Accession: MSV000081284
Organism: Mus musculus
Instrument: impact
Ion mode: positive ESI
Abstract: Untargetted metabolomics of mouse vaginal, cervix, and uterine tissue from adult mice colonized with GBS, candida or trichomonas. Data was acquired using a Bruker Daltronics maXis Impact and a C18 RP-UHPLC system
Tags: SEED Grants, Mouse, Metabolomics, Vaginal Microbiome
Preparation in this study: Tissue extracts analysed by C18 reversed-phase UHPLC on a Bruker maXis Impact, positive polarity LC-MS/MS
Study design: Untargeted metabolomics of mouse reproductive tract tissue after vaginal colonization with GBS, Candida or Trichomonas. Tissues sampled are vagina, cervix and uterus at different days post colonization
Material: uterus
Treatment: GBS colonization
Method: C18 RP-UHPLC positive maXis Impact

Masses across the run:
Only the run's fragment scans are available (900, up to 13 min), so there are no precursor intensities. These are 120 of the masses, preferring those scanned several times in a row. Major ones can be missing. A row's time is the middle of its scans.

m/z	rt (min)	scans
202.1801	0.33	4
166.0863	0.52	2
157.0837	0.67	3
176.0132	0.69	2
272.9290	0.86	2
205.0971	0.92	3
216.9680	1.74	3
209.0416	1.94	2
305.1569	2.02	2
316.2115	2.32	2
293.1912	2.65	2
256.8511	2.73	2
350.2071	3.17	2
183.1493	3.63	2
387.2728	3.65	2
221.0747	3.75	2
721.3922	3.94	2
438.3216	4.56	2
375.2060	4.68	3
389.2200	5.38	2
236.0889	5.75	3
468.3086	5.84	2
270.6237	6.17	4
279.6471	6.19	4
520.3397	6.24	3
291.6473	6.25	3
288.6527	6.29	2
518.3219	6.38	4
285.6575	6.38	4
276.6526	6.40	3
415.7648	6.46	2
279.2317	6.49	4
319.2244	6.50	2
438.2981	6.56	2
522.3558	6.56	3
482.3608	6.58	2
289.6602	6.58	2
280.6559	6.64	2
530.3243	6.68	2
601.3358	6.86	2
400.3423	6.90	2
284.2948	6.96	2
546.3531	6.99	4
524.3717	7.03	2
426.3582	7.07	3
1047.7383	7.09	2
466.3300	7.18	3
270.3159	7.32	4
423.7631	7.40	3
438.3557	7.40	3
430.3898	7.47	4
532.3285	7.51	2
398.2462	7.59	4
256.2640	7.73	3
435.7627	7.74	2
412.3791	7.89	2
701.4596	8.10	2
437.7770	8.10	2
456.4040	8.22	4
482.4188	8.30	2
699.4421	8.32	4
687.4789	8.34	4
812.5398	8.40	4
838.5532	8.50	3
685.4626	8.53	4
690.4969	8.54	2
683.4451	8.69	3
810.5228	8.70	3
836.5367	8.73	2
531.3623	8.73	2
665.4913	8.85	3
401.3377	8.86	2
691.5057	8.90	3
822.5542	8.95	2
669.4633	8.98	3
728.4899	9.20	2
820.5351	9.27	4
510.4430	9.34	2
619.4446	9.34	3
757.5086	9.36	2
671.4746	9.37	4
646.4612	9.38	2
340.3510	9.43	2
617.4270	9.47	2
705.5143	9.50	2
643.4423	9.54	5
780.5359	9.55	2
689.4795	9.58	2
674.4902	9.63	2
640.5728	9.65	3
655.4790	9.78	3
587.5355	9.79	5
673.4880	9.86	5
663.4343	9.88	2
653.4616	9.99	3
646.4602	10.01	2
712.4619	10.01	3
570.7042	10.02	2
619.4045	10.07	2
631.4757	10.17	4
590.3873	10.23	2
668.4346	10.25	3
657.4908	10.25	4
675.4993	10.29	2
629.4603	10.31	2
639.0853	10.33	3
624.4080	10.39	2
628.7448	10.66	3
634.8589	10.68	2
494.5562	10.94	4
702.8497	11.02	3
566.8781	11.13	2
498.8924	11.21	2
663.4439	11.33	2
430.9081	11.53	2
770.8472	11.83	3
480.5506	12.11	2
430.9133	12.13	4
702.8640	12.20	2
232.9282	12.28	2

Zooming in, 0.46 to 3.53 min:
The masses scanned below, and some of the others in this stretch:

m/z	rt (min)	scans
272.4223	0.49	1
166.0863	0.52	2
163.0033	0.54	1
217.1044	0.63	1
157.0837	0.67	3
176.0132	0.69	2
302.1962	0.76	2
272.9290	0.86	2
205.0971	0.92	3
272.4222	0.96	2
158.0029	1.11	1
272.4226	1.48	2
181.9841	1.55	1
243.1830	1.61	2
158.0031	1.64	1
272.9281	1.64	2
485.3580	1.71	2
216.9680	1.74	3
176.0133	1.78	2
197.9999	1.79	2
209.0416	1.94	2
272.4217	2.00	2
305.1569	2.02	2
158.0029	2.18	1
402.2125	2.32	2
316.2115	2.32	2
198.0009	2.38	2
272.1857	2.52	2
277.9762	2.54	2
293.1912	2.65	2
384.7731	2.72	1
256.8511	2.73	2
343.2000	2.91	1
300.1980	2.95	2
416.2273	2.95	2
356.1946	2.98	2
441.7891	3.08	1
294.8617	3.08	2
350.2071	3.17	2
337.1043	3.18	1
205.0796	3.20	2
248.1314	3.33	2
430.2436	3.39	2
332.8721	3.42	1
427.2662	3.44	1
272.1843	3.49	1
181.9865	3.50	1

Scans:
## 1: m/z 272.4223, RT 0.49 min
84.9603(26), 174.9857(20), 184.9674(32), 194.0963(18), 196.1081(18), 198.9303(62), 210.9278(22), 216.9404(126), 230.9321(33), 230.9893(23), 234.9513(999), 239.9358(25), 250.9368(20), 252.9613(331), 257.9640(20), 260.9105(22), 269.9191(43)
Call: Reads as inorganic or metal-containing ion. (p = 0.80)

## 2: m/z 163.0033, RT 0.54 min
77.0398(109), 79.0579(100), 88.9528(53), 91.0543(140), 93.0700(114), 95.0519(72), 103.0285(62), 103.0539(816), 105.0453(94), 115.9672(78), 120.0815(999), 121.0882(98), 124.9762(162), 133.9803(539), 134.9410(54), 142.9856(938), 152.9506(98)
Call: Reads as inorganic or metal-containing ion. A better scan would help confirm this. (p = 0.74)

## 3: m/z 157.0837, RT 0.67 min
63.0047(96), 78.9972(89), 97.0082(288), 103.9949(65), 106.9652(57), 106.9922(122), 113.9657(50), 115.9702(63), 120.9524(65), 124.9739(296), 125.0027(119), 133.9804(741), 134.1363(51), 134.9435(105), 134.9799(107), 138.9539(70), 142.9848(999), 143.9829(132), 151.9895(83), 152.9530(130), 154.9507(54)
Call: Ion formula probably C6H14NaO3+. This spectrum alone may not be enough to confirm it. Some main peaks are unassigned, so the spectrum may be mixed.

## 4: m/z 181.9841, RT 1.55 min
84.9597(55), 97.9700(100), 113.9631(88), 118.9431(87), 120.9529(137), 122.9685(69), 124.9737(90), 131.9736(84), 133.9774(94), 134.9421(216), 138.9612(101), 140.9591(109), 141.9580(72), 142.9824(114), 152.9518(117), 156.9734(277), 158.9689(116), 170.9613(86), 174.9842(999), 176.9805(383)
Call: Reads as inorganic or metal-containing ion. (p = 0.80)

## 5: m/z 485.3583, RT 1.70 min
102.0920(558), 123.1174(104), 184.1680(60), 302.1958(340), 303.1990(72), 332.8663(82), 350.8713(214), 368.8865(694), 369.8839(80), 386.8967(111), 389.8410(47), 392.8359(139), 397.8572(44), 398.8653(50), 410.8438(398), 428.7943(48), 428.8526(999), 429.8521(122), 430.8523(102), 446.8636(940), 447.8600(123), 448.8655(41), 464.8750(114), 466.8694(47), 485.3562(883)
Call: Low-mass fragments fit 123.1174 C9H15+, 102.0920 C5H12NO+.

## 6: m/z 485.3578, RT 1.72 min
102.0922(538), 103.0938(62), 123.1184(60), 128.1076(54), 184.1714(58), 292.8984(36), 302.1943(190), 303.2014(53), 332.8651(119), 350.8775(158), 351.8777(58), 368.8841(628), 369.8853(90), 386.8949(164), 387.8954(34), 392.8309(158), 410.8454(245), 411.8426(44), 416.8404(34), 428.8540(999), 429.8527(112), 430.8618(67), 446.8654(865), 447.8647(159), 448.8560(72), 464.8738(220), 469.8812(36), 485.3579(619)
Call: Likely formula C26H48N2O6 ([M+H]+, ion C26H49N2O6+). Some main peaks are unassigned, so the spectrum may be mixed.

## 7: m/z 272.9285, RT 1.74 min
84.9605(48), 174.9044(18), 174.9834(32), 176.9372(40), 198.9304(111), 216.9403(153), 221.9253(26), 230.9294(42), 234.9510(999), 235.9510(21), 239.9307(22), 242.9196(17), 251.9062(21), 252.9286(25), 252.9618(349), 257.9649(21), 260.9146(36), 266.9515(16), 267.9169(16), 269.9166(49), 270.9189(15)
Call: Reads as inorganic or metal-containing ion. (p = 0.80)

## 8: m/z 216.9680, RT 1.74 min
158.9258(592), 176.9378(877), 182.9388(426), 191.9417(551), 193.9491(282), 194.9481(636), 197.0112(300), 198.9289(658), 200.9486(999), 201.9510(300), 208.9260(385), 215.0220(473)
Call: Reads as inorganic or metal-containing ion. (p = 0.80)

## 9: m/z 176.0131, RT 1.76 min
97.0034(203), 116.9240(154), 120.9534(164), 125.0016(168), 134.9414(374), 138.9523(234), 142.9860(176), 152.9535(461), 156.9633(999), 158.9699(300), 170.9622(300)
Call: Reads as inorganic or metal-containing ion. (p = 0.80)

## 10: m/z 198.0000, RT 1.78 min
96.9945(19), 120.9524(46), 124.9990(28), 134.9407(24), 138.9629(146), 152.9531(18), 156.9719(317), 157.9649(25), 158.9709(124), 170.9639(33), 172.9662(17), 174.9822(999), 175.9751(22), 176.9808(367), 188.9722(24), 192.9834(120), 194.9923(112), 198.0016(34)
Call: Reads as inorganic or metal-containing ion. (p = 0.80)

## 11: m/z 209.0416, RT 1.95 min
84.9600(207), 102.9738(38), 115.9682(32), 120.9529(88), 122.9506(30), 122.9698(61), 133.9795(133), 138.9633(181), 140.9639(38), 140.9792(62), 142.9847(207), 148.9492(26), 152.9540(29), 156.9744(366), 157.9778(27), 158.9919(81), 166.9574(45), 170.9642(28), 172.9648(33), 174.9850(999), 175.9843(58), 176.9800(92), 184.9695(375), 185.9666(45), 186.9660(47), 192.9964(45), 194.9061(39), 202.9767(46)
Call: Reads as inorganic or metal-containing ion. (p = 0.80)

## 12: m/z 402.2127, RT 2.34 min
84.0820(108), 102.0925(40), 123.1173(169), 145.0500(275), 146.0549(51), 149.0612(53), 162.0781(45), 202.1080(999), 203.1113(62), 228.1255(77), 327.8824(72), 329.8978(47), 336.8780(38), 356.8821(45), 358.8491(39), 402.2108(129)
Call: Low-mass fragments fit 145.0500 C6H9O4+, 123.1173 C9H15+. Candidate ion formulas, none certain: C19H32NO8+ 0.23.

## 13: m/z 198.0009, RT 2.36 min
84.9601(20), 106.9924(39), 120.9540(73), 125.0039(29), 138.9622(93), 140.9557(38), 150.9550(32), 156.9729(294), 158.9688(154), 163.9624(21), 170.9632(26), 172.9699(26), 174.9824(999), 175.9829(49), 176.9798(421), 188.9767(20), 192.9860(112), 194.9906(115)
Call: Reads as inorganic or metal-containing ion. (p = 0.80)

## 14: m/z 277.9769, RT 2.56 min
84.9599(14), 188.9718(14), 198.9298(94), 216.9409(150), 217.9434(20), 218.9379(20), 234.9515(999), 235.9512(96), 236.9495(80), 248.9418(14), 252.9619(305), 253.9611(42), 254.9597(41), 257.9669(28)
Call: Reads as inorganic or metal-containing ion. (p = 0.80)

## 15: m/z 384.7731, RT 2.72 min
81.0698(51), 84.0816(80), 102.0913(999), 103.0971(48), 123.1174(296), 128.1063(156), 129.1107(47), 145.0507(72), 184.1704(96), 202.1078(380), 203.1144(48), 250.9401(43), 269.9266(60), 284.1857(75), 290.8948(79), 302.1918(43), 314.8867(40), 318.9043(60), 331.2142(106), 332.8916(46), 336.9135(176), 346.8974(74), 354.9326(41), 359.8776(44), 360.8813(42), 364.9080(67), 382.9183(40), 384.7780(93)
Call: Low-mass fragments fit 123.1174 C9H15+, 102.0913 C5H12NO+, 81.0698 C6H9+.

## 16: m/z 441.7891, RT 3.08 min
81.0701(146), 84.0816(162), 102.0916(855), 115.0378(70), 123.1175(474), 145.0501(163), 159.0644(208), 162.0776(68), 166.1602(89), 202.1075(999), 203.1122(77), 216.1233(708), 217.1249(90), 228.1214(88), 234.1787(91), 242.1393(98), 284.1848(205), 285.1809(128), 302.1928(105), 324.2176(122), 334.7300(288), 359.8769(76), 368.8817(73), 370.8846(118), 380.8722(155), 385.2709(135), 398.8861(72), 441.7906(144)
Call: Low-mass fragments fit 162.0776 C7H8N5+, 145.0501 C6H9O4+, 123.1175 C9H15+, 102.0916 C5H12NO+, 81.0701 C6H9+.

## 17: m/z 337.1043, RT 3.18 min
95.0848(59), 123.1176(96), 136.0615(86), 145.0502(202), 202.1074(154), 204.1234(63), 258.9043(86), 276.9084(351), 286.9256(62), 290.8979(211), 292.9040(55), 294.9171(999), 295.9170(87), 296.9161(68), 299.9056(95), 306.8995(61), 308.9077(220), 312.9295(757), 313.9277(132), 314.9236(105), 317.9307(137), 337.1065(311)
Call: Low-mass fragments fit 145.0502 C6H9O4+, 123.1176 C9H15+.

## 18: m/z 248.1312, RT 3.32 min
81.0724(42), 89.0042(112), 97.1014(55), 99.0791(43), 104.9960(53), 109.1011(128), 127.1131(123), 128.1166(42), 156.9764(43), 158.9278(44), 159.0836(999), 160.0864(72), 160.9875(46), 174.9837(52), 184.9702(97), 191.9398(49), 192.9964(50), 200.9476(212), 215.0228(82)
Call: Composition C11H22NO3S+; not identified further. (p = 0.95). Likely class: Carboxylic acids and derivatives. A better scan would help confirm this.
Annotated peaks: m/z 159.0836 C8H15OS+ (C3H7NO2 lost); m/z 109.1011 C8H13+ (C3H9NO3S lost); m/z 97.1014 C7H13+ (C4H9NO3S lost)

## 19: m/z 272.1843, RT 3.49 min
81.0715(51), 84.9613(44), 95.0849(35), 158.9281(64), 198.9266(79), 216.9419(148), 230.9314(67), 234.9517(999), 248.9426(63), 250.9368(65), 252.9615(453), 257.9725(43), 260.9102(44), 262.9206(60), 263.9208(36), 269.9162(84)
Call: Reads as inorganic or metal-containing ion. (p = 0.80)

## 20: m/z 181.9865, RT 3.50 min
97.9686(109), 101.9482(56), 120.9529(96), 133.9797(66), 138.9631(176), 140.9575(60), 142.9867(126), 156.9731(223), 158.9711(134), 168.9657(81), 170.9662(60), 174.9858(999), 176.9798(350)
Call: Reads as inorganic or metal-containing ion. (p = 0.80)

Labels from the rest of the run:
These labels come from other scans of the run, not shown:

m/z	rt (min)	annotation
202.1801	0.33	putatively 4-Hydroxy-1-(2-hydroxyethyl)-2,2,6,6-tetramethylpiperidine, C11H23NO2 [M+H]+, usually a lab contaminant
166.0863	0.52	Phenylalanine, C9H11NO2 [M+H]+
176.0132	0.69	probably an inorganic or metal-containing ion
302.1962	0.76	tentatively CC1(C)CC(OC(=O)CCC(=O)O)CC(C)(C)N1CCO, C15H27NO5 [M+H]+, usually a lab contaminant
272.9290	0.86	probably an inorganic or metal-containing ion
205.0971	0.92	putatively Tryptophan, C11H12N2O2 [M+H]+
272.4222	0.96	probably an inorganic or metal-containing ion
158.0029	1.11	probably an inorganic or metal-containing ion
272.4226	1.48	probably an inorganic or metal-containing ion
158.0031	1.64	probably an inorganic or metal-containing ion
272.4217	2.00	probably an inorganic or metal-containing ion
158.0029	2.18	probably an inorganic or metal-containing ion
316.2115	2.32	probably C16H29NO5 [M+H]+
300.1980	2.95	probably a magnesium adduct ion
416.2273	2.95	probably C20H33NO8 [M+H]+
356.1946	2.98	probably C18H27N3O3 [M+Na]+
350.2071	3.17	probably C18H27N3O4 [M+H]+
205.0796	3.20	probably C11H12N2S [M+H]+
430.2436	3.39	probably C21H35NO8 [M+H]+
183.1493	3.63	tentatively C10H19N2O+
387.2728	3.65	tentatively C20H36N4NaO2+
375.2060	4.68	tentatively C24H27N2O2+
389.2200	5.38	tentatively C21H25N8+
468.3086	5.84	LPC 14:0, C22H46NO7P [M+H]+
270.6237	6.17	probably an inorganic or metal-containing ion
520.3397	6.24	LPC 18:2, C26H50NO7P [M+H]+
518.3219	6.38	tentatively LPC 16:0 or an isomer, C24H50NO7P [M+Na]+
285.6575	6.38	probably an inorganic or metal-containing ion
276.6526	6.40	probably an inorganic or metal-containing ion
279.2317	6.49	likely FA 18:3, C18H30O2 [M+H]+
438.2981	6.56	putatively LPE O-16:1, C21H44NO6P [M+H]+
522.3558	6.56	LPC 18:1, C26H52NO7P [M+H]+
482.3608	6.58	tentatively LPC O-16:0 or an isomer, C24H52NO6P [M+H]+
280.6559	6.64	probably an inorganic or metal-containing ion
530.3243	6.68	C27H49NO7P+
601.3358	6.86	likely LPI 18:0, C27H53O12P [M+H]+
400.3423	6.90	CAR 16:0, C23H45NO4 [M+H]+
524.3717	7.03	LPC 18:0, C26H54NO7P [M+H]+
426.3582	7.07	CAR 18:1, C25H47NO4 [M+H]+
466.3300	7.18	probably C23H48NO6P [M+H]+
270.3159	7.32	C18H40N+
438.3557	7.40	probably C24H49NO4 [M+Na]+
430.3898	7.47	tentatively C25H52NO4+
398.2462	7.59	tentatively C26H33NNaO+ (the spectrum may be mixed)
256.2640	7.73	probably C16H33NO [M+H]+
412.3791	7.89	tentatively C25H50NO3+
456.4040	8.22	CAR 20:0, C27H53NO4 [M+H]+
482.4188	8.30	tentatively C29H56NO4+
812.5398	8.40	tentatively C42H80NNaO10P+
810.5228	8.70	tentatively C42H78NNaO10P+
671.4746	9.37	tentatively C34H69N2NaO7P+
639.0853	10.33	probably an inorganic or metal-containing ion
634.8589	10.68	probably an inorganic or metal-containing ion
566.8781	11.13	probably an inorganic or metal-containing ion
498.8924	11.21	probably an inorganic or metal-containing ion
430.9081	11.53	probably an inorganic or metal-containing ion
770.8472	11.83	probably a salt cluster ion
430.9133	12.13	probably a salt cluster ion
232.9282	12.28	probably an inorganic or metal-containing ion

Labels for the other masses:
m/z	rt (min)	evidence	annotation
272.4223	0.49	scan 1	probably an inorganic or metal-containing ion
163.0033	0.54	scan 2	probably an inorganic or metal-containing ion
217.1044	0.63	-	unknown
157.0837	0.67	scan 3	tentatively C6H14NaO3+ (the spectrum may be mixed)
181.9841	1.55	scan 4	probably an inorganic or metal-containing ion
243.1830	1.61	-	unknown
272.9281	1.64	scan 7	probably an inorganic or metal-containing ion
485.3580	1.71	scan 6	probably C26H48N2O6 [M+H]+ (the spectrum may be mixed)
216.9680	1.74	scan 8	probably an inorganic or metal-containing ion
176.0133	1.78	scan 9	probably an inorganic or metal-containing ion
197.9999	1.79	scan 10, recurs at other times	probably an inorganic or metal-containing ion (perhaps background, or a peak's tail)
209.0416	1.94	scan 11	probably an inorganic or metal-containing ion
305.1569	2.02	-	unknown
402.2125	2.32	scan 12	unknown
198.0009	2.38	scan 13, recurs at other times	probably an inorganic or metal-containing ion (perhaps background, or a peak's tail)
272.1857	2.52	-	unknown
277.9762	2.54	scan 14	probably an inorganic or metal-containing ion
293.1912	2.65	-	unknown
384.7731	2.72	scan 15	unknown
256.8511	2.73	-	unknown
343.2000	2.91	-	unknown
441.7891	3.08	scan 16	unknown
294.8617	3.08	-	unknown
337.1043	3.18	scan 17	unknown
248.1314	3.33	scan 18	probably C11H22NO3S+
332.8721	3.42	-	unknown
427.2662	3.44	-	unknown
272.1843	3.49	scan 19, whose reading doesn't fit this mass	unknown
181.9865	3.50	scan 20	probably an inorganic or metal-containing ion
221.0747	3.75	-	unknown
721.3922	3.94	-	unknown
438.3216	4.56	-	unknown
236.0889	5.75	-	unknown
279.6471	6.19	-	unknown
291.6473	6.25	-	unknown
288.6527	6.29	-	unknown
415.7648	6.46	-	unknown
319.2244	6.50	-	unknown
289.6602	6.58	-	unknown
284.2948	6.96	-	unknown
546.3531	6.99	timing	probably [M+Na]+ of the molecule that gives 524.3717 (LPC 18:0)
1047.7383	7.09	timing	probably [2M+H]+ of the molecule that gives 524.3717 (LPC 18:0)
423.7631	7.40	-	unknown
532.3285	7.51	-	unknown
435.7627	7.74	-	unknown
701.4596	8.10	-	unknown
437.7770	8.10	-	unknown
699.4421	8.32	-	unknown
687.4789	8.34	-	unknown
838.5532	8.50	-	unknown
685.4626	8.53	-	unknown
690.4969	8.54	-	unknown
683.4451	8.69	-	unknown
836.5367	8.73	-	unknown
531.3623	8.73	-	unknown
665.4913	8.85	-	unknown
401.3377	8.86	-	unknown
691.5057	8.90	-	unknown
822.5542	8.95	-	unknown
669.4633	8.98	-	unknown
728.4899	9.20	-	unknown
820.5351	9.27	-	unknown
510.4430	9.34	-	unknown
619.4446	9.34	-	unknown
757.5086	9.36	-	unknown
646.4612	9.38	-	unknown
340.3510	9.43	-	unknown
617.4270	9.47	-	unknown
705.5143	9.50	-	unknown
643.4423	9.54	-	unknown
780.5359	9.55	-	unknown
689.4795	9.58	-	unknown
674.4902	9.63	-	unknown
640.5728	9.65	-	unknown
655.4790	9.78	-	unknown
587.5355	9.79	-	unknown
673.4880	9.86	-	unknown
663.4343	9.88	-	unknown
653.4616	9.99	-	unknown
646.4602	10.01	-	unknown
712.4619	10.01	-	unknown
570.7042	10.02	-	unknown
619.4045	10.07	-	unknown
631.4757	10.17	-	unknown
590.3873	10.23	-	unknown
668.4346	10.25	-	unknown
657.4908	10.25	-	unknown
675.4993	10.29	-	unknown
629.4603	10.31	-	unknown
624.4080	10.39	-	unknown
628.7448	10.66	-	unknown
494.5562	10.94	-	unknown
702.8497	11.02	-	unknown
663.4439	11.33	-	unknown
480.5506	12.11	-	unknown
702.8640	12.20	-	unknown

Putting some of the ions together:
- At 7.03 min, 3 masses probably come from one molecule, LPC 18:0 (C26H54NO7P): 524.3717 [M+H]+, 546.3531 [M+Na]+ and 1047.7383 [2M+H]+.